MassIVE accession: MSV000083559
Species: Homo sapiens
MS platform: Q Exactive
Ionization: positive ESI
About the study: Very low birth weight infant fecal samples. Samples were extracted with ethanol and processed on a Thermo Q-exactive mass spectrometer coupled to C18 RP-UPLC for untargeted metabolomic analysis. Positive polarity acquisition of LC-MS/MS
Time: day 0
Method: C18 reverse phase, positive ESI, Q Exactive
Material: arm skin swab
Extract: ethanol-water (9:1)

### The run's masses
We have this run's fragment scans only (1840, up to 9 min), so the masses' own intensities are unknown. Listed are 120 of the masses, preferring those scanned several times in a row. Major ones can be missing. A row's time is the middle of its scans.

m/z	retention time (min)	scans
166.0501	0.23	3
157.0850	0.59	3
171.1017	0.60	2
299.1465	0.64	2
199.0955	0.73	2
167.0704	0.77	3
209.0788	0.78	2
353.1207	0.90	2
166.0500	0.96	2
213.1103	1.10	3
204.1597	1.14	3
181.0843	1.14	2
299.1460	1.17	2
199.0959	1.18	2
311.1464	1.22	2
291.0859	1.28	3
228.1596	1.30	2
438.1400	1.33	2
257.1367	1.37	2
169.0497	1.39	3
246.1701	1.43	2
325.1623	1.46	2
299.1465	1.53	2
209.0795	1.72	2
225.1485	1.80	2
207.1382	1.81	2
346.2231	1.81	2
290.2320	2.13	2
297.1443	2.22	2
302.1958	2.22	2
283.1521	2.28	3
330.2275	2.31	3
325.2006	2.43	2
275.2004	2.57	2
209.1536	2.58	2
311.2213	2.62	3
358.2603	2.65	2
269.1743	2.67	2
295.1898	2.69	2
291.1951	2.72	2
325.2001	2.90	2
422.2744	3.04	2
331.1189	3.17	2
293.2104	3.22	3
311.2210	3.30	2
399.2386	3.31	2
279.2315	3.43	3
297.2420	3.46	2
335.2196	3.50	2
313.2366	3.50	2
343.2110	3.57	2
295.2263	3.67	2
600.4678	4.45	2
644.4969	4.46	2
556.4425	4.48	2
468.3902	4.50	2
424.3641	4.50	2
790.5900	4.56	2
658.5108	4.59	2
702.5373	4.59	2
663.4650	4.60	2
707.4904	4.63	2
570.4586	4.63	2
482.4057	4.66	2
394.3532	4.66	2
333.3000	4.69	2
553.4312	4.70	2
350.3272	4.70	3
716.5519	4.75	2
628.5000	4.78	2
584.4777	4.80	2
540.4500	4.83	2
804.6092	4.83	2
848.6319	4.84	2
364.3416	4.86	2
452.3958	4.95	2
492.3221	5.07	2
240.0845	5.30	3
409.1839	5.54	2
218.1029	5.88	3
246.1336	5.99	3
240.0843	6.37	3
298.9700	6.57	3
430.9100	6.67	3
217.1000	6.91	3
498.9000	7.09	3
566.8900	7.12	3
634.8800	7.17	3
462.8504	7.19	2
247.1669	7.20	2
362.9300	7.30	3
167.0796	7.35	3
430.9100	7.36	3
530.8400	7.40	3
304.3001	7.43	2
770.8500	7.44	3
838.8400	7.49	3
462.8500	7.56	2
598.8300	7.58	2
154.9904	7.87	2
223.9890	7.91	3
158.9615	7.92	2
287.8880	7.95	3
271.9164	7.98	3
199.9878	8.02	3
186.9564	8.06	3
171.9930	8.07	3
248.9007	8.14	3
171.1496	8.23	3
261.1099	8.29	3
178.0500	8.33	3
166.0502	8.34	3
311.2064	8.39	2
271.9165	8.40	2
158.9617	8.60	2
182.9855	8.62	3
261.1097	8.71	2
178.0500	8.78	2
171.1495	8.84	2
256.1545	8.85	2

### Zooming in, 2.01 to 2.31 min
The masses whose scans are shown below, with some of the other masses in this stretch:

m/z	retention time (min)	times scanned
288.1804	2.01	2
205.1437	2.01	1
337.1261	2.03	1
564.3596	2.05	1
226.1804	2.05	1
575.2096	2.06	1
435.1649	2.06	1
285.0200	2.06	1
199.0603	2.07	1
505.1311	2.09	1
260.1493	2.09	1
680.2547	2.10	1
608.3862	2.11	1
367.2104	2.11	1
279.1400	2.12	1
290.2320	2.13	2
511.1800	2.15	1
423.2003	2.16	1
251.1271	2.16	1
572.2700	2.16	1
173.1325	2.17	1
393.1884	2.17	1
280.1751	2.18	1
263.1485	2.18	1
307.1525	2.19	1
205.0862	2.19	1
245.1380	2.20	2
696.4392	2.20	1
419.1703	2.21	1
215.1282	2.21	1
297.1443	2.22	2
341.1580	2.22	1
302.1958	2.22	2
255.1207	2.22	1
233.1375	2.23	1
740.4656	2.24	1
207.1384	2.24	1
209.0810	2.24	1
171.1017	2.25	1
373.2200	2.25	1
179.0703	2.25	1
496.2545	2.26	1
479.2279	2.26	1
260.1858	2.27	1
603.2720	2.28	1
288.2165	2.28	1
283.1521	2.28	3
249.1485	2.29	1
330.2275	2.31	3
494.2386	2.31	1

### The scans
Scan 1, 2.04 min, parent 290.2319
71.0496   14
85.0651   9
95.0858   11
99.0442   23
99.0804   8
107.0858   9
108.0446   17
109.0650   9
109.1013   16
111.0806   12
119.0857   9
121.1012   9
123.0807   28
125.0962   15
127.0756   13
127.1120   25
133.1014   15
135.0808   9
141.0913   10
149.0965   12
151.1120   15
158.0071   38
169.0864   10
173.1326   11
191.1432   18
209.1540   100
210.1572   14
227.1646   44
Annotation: C15H32NO4+; most likely C15H28O4 as [M+NH4]+. No structure assigned. Estimated probability 0.80.
Peak formulas, by exact mass: 71.0496 C4H7O+; 85.0651 C5H9O+; 95.0858 C7H11+; 99.0442 C5H7O2+; 99.0804 C6H11O+; 107.0858 C8H11+; 109.0650 C7H9O+; 109.1013 C8H13+; 111.0806 C7H11O+; 119.0857 C9H11+; 121.1012 C9H13+; 123.0807 C8H11O+; 125.0962 C8H13O+; 127.0756 C7H11O2+; 127.1120 C8H15O+; 133.1014 C10H13+; 135.0808 C9H11O+; 141.0913 C8H13O2+; 149.0965 C10H13O+; 151.1120 C10H15O+; 173.1326 C13H17+; 191.1432 C13H19O+; 209.1540 C13H21O2+; 227.1646 C13H23O3+

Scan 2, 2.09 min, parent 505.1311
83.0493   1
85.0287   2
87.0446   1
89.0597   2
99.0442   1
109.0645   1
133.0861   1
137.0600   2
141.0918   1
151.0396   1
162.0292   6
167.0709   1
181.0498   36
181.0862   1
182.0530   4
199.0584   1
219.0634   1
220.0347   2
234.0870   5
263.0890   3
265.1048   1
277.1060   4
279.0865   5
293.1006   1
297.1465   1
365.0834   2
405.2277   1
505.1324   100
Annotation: Tentatively 4-Hydroxy-2-methoxyphenol 1-O-(6-O-syringoyl)glucoside, COc1cc(O)ccc1OC1OC(COC(=O)c2cc(OC)c(O)c(OC)c2)C(O)C(O)C1O or a related isomer (C22H26O12, [M+Na]+). Estimated probability 0.51. Likely class: Tannins.
Candidates for C22H26O12 [M+Na]+, with the chance of each: 4-Hydroxy-2-methoxyphenol 1-O-(6-O-syringoyl)glucoside, COc1cc(O)ccc1OC1OC(COC(=O)c2cc(OC)c(O)c(OC)c2)C(O)C(O)C1O (0.10); COc1cc(OC2OC(COC(=O)c3cc(OC)c(O)c(OC)c3)C(O)C(O)C2O)ccc1O (0.08); not listed (0.82)
Peak formulas, by exact mass: 85.0287 C4H5O2+; 89.0597 C4H9O2+; 137.0600 C8H9O2+; 162.0292 C7H7NaO3+•; 181.0498 C9H9O4+; 234.0870 C11H15NaO4+•; 263.0890 C12H16NaO5+; 279.0865 C14H15O6+; 365.0834 C15H18NaO9+; 505.1324 C22H26NaO12+ (precursor)

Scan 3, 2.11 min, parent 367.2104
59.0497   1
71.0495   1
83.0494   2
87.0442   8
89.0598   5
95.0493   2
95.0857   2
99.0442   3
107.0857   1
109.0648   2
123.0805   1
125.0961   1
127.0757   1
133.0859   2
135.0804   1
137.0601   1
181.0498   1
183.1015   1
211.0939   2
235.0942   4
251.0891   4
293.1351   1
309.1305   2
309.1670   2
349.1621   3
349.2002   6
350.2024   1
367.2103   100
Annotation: C20H31O6+; most likely C20H30O6 as [M+H]+. No structure assigned. This scan alone may not settle the call. Estimated probability 0.75.
Peak formulas, by exact mass: 59.0497 C3H7O+; 71.0495 C4H7O+; 83.0494 C5H7O+; 87.0442 C4H7O2+; 89.0598 C4H9O2+; 95.0493 C6H7O+; 95.0857 C7H11+; 99.0442 C5H7O2+; 107.0857 C8H11+; 109.0648 C7H9O+; 123.0805 C8H11O+; 125.0961 C8H13O+; 127.0757 C7H11O2+; 133.0859 C6H13O3+; 135.0804 C9H11O+; 137.0601 C8H9O2+; 181.0498 C9H9O4+; 183.1015 C10H15O3+; 349.2002 C20H29O5+; 367.2103 C20H31O6+ (precursor)

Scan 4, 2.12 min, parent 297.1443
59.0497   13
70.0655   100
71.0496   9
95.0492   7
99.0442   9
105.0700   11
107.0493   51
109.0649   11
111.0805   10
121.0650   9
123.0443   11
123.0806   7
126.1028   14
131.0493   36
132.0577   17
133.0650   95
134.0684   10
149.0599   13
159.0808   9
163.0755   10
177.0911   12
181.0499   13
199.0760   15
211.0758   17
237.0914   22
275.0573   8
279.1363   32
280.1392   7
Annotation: Formula only (level 4): C14H20N2O5, [M+H]+.
Peak formulas, by exact mass: 59.0497 C3H7O+; 70.0655 C4H8N+; 71.0496 C4H7O+; 95.0492 C6H7O+; 99.0442 C5H7O2+; 105.0700 C8H9+; 107.0493 C7H7O+; 109.0649 C7H9O+; 111.0805 C7H11O+; 121.0650 C8H9O+; 123.0443 C7H7O2+; 123.0806 C8H11O+; 131.0493 C9H7O+; 132.0577 C9H8O+•; 133.0650 C9H9O+; 149.0599 C9H9O2+; 159.0808 C11H11O+; 163.0755 C10H11O2+; 177.0911 C11H13O2+; 181.0499 C9H9O4+; 199.0760 C13H11O2+

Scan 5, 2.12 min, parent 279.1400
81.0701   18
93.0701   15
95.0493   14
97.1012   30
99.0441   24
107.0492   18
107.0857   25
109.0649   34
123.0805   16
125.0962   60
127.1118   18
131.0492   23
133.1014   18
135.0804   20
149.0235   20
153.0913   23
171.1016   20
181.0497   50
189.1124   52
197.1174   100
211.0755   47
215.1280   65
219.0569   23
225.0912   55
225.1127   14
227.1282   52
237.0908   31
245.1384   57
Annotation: Tentative composition C19H19O2+. Estimated probability 0.77.
Peak formulas, by exact mass: 81.0701 C6H9+; 93.0701 C7H9+; 95.0493 C6H7O+; 97.1012 C7H13+; 99.0441 C5H7O2+; 107.0492 C7H7O+; 107.0857 C8H11+; 109.0649 C7H9O+; 123.0805 C8H11O+; 125.0962 C8H13O+; 131.0492 C9H7O+; 133.1014 C10H13+; 135.0804 C9H11O+; 153.0913 C9H13O2+; 211.0755 C14H11O2+; 225.0912 C15H13O2+; 237.0908 C16H13O2+

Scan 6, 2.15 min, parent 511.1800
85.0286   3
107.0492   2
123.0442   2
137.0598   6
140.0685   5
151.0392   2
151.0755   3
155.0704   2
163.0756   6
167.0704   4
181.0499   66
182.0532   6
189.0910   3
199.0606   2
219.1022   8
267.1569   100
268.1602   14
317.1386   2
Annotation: Tentative composition C24H31O12+.

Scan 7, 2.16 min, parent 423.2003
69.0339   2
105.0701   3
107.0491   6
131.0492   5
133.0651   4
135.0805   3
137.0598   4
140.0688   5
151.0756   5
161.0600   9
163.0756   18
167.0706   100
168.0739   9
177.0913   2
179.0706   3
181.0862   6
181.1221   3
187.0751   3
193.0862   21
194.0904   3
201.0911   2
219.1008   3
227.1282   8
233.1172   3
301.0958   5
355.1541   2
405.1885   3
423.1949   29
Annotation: [M+H]+ of C22H30O8; best candidate, uncertain: 5,5'-Dimethoxysecoisolariciresinol, COc1cc(CC(CO)C(CO)Cc2cc(OC)c(O)c(OC)c2)cc(OC)c1O. Estimated probability 0.55.
Candidates for C22H30O8 [M+H]+, with the chance of each: 5,5'-Dimethoxysecoisolariciresinol, COc1cc(CC(CO)C(CO)Cc2cc(OC)c(O)c(OC)c2)cc(OC)c1O (0.55); COc1cc(CC(O)C(O)CC(O)CCc2cc(OC)c(O)c(OC)c2)ccc1O (0.04); not listed (0.41)
Peak formulas, by exact mass: 107.0491 C7H7O+; 131.0492 C9H7O+; 151.0756 C9H11O2+; 161.0600 C10H9O2+; 163.0756 C10H11O2+; 167.0706 C9H11O3+; 181.0862 C10H13O3+; 193.0862 C11H13O3+; 227.1282 C12H19O4+

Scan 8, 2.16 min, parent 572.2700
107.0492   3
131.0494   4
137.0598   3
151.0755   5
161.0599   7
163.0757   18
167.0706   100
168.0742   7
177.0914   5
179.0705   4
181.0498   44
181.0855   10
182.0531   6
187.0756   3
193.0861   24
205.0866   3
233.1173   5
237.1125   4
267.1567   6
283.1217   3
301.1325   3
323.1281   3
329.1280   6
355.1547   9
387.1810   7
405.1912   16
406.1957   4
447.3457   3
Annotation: Tentatively Ssioriside, COc1cc(CC(CO)C(COC2OCC(O)C(O)C2O)Cc2cc(OC)c(O)c(OC)c2)cc(OC)c1O or a related isomer (C27H38O12, [M+NH4]+). Estimated probability 0.66. Likely class: Lignan glycosides.
Peak formulas, by exact mass: 131.0494 C9H7O+; 151.0755 C9H11O2+; 161.0599 C10H9O2+; 163.0757 C10H11O2+; 167.0706 C9H11O3+; 177.0914 C11H13O2+; 179.0705 C10H11O3+; 181.0498 C9H9O4+; 181.0855 C10H13O3+; 193.0861 C11H13O3+; 233.1173 C14H17O3+; 237.1125 C13H17O4+; 405.1912 C22H29O7+

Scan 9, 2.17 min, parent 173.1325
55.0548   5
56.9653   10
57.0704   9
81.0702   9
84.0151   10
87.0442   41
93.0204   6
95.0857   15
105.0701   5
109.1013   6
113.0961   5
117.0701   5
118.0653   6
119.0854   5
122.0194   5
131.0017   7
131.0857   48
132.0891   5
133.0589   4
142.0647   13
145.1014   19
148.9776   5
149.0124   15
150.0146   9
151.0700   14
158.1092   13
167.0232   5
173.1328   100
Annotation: The ion is C13H17+.

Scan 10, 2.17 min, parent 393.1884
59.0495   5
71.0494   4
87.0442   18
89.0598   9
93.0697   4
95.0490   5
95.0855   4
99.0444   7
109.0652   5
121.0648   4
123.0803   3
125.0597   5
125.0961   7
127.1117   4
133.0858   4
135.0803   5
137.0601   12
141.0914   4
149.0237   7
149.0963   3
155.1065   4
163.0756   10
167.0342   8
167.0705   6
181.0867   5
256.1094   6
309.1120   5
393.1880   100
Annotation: Tentative composition C19H30NaO7+. Another ion of the same compound would help confirm this. Estimated probability 0.70.
Peak formulas, by exact mass: 59.0495 C3H7O+; 71.0494 C4H7O+; 87.0442 C4H7O2+; 89.0598 C4H9O2+; 93.0697 C7H9+; 95.0490 C6H7O+; 95.0855 C7H11+; 99.0444 C5H7O2+; 109.0652 C7H9O+; 121.0648 C8H9O+; 123.0803 C8H11O+; 125.0597 C7H9O2+; 125.0961 C8H13O+; 127.1117 C8H15O+; 133.0858 C6H13O3+; 135.0803 C9H11O+; 137.0601 C8H9O2+; 141.0914 C8H13O2+; 149.0237 C8H5O3+; 149.0963 C10H13O+; 155.1065 C9H15O2+; 163.0756 C10H11O2+; 167.0342 C8H7O4+; 167.0705 C9H11O3+; 181.0867 C10H13O3+; 256.1094 C16H16O3+•; 393.1880 C19H30NaO7+ (precursor)

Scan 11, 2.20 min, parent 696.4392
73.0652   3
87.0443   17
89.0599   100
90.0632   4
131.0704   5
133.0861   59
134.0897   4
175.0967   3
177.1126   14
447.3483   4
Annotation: Likely HO-PEG15-OH, OCCOCCOCCOCCOCCOCCOCCOCCOCCOCCOCCOCCOCCOCCOCCO (C30H62O16, [M+NH4]+). Estimated probability 0.89. Likely class: Organooxygen compounds.
Candidates for C30H62O16 [M+NH4]+, with the chance of each: HO-PEG15-OH, OCCOCCOCCOCCOCCOCCOCCOCCOCCOCCOCCOCCOCCOCCOCCO (0.89); not listed (0.11)
Peak formulas, by exact mass: 87.0443 C4H7O2+; 89.0599 C4H9O2+ (piece *CCOCCO); 131.0704 C6H11O3+; 133.0861 C6H13O3+ (piece *CCOCCOCCO); 177.1126 C8H17O4+ (piece *CCOCCOCCOCCO)

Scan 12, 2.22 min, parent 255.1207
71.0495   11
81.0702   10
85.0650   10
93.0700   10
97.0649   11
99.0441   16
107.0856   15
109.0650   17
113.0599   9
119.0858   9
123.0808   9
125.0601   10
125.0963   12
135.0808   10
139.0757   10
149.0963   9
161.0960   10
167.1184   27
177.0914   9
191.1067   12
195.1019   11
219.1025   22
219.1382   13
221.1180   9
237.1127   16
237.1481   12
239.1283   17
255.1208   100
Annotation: C11H20NaO5+; most likely C11H20O5 as [M+Na]+. No structure assigned. Another ion of the same compound would help confirm this. Estimated probability 0.91.
Peak formulas, by exact mass: 71.0495 C4H7O+; 81.0702 C6H9+; 85.0650 C5H9O+; 93.0700 C7H9+; 97.0649 C6H9O+; 99.0441 C5H7O2+; 107.0856 C8H11+; 109.0650 C7H9O+; 113.0599 C6H9O2+; 119.0858 C9H11+; 123.0808 C8H11O+; 125.0601 C7H9O2+; 125.0963 C8H13O+; 135.0808 C9H11O+; 139.0757 C8H11O2+; 149.0963 C10H13O+; 161.0960 C11H13O+; 177.0914 C11H13O2+; 195.1019 C11H15O3+; 255.1208 C11H20NaO5+ (precursor)

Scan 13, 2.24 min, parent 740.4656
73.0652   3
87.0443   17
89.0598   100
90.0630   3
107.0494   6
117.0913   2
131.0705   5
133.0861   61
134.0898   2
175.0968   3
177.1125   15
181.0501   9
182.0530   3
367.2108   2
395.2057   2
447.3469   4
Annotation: Likely HO-PEG16-OH, OCCOCCOCCOCCOCCOCCOCCOCCOCCOCCOCCOCCOCCOCCOCCOCCO (C32H66O17, [M+NH4]+). Estimated probability 0.83. Likely class: Organooxygen compounds.
Candidates for C32H66O17 [M+NH4]+, with the chance of each: HO-PEG16-OH, OCCOCCOCCOCCOCCOCCOCCOCCOCCOCCOCCOCCOCCOCCOCCOCCO (0.83); not listed (0.17)
Peak formulas, by exact mass: 87.0443 C4H7O2+; 89.0598 C4H9O2+ (piece *CCOCCO); 107.0494 C7H7O+; 131.0705 C6H11O3+; 133.0861 C6H13O3+ (piece *CCOCCOCCO); 177.1125 C8H17O4+ (piece *CCOCCOCCOCCO); 181.0501 C9H9O4+

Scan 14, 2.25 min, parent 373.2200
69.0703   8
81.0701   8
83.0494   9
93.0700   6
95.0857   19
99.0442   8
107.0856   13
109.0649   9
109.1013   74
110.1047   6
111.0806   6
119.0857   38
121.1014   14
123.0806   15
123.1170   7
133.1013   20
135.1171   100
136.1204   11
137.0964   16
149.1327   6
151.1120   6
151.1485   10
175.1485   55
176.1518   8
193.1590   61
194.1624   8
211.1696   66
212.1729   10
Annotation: C19H33O7+; most likely C19H32O7 as [M+H]+. No structure assigned. Estimated probability 0.98. Likely class: Fatty Acyls.
Candidates for C19H32O7 [M+H]+, with the chance of each: CC1=CC(=O)CC(C)(C)C1CCC(C)OC1OC(CO)C(O)C(O)C1O (0.12); not listed (0.88)
Peak formulas, by exact mass: 69.0703 C5H9+; 81.0701 C6H9+; 83.0494 C5H7O+; 93.0700 C7H9+; 95.0857 C7H11+; 99.0442 C5H7O2+; 107.0856 C8H11+; 109.0649 C7H9O+; 109.1013 C8H13+; 111.0806 C7H11O+; 119.0857 C9H11+; 121.1014 C9H13+; 123.0806 C8H11O+; 123.1170 C9H15+; 133.1013 C10H13+; 135.1171 C10H15+; 137.0964 C9H13O+; 149.1327 C11H17+; 151.1120 C10H15O+; 151.1485 C11H19+; 175.1485 C13H19+; 193.1590 C13H21O+; 211.1696 C13H23O2+

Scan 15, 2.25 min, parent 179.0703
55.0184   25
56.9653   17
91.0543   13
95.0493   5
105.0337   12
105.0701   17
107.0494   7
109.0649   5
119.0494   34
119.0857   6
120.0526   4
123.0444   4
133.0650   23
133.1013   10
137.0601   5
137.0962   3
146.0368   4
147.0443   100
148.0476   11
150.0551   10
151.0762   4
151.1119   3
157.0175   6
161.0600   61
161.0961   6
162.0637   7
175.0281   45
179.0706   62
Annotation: Likely Coniferyl aldehyde, COc1cc(C=CC=O)ccc1O or a close isomer (C10H10O3, [M+H]+). Estimated probability 0.75. Likely class: Phenols.
Candidates for C10H10O3 [M+H]+, with the chance of each: Coniferyl aldehyde, COc1cc(C=CC=O)ccc1O (0.47); 3-(3-hydroxy-4-methoxyphenyl)prop-2-enal, COc1ccc(C=CC=O)cc1O (0.07); 3-(2-hydroxy-3-methoxyphenyl)prop-2-enal, COc1cccc(C=CC=O)c1O (0.04); not listed (0.42)
Peak formulas, by exact mass: 55.0184 C3H3O+; 91.0543 C7H7+; 95.0493 C6H7O+; 105.0337 C7H5O+; 105.0701 C8H9+; 107.0494 C7H7O+; 109.0649 C7H9O+; 119.0494 C8H7O+; 123.0444 C7H7O2+; 133.0650 C9H9O+; 137.0601 C8H9O2+; 147.0443 C9H7O2+; 161.0600 C10H9O2+; 179.0706 C10H11O3+ (precursor)

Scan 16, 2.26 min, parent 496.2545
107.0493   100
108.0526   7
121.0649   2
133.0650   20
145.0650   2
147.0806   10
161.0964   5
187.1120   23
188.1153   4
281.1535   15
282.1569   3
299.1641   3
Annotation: Tentatively OCC1OC(OC(CCc2ccc(O)cc2)CC(O)CCc2ccc(O)cc2)C(O)C(O)C1O or a related isomer (C25H34O9, [M+NH4]+). Estimated probability 0.52.
Peak formulas, by exact mass: 107.0493 C7H7O+; 133.0650 C9H9O+; 147.0806 C10H11O+; 161.0964 C11H13O+; 187.1120 C13H15O+

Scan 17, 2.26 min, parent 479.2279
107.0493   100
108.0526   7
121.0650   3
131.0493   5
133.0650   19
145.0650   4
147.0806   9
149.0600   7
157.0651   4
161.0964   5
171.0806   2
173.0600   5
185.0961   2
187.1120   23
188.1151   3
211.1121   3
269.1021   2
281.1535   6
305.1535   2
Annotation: Comes out with scan 16, and the two masses fit one molecule, C25H34O9, as [M+NH4]+ there and [M+H]+ here. Tentatively OCC1OC(OC(CCc2ccc(O)cc2)CC(O)CCc2ccc(O)cc2)C(O)C(O)C1O or a related isomer (C25H34O9, [M+H]+). Estimated probability 0.60.
Peak formulas, by exact mass: 107.0493 C7H7O+; 131.0493 C9H7O+; 133.0650 C9H9O+; 145.0650 C10H9O+; 147.0806 C10H11O+; 149.0600 C9H9O2+; 157.0651 C11H9O+; 161.0964 C11H13O+; 173.0600 C11H9O2+; 187.1120 C13H15O+; 281.1535 C19H21O2+

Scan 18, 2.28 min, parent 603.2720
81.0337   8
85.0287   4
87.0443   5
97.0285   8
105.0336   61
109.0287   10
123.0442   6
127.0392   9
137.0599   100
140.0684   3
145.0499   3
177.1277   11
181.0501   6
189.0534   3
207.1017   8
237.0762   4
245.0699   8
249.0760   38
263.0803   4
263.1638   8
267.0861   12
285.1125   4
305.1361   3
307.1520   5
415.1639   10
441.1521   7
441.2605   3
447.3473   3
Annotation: Fragments with one fitting formula: 127.0392 C6H7O3+, 109.0287 C6H5O2+, 87.0443 C4H7O2+, 81.0337 C5H5O+.

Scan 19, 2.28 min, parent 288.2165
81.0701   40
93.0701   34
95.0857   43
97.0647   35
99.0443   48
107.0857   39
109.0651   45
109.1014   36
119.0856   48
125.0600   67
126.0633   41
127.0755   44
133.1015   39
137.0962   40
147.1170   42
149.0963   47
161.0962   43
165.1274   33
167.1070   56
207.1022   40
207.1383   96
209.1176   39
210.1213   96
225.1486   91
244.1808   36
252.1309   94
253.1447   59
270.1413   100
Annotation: Tentative composition C15H30NO4+. This scan alone may not settle the call. Estimated probability 0.67.
Peak formulas, by exact mass: 81.0701 C6H9+; 93.0701 C7H9+; 95.0857 C7H11+; 97.0647 C6H9O+; 99.0443 C5H7O2+; 107.0857 C8H11+; 109.0651 C7H9O+; 109.1014 C8H13+; 119.0856 C9H11+; 125.0600 C7H9O2+; 127.0755 C7H11O2+; 133.1015 C10H13+; 137.0962 C9H13O+; 147.1170 C11H15+; 149.0963 C10H13O+; 207.1383 C13H19O2+; 225.1486 C13H21O3+

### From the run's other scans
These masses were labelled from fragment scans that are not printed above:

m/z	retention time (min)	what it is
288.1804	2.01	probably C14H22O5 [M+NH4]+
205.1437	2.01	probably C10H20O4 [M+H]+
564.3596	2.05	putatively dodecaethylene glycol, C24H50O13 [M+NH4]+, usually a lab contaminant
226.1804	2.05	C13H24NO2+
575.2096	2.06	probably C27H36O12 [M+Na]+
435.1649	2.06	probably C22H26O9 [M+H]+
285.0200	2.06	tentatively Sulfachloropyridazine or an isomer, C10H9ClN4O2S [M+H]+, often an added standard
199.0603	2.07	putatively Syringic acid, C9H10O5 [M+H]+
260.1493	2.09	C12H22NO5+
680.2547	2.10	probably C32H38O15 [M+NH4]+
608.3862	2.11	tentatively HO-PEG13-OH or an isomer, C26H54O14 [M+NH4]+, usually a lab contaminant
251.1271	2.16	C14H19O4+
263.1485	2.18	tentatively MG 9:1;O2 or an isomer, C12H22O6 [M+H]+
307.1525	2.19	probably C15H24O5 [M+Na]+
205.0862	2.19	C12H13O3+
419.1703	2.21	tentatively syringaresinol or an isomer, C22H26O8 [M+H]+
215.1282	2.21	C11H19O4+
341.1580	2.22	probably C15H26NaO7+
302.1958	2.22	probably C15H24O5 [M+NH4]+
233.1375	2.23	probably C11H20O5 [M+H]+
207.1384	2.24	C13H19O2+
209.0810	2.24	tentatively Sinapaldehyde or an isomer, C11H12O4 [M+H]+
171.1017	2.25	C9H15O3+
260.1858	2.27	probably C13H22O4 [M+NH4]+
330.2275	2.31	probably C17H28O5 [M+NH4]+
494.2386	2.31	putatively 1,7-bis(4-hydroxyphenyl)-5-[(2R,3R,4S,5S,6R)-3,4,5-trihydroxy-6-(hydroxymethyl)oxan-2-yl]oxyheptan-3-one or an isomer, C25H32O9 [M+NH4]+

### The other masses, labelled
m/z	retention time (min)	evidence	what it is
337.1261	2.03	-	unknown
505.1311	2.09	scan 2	tentatively 4-Hydroxy-2-methoxyphenol 1-O-(6-O-syringoyl)glucoside or an isomer, C22H26O12 [M+Na]+
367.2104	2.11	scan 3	probably C20H30O6 [M+H]+
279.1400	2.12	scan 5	tentatively C19H19O2+
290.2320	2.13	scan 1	probably C15H28O4 [M+NH4]+
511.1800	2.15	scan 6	tentatively C24H31O12+
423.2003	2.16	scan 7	tentatively 5,5'-Dimethoxysecoisolariciresinol, C22H30O8 [M+H]+
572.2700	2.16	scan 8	tentatively Ssioriside or an isomer, C27H38O12 [M+NH4]+
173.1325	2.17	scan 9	probably C13H17+
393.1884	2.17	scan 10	tentatively C19H30NaO7+
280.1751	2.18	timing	probably [M+NH4]+ of the molecule that gives 263.1485 (tentatively MG 9:1;O2 or an isomer)
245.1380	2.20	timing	probably [M+H-H2O]+ of the molecule that gives 263.1485 (tentatively MG 9:1;O2 or an isomer)
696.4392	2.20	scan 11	likely HO-PEG15-OH, C30H62O16 [M+NH4]+, usually a lab contaminant
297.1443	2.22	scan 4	probably C14H20N2O5 [M+H]+
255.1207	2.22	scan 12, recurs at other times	probably C11H20O5 [M+Na]+ (perhaps background, or a peak's tail)
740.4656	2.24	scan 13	likely HO-PEG16-OH, C32H66O17 [M+NH4]+, usually a lab contaminant
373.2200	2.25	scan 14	probably C19H32O7 [M+H]+
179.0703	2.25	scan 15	likely Coniferyl aldehyde or an isomer, C10H10O3 [M+H]+
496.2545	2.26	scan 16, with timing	probably [M+NH4]+ of the molecule that gives 479.2279 (C25H34O9)
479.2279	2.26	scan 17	tentatively OCC1OC(OC(CCc2ccc(O)cc2)CC(O)CCc2ccc(O)cc2)C(O)C(O)C1O or an isomer, C25H34O9 [M+H]+
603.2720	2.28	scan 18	unknown
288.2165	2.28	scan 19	tentatively C15H30NO4+
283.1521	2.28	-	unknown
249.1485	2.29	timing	probably [M+H-2H2O]+ of the molecule that gives 302.1958 (C15H24O5)

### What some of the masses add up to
- At 2.18 min, 3 masses probably come from one molecule, tentatively MG 9:1;O2 or an isomer (C12H22O6): 263.1485 [M+H]+, 280.1751 [M+NH4]+ and 245.1380 [M+H-H2O]+.
- At 2.22 min, 2 masses probably come from one molecule, C15H24O5: 302.1958 [M+NH4]+ and 249.1485 [M+H-2H2O]+.
- At 2.26 min, 2 masses probably come from one molecule, tentatively OCC1OC(OC(CCc2ccc(O)cc2)CC(O)CCc2ccc(O)cc2)C(O)C(O)C1O or an isomer (C25H34O9): 479.2279 [M+H]+ and 496.2545 [M+NH4]+.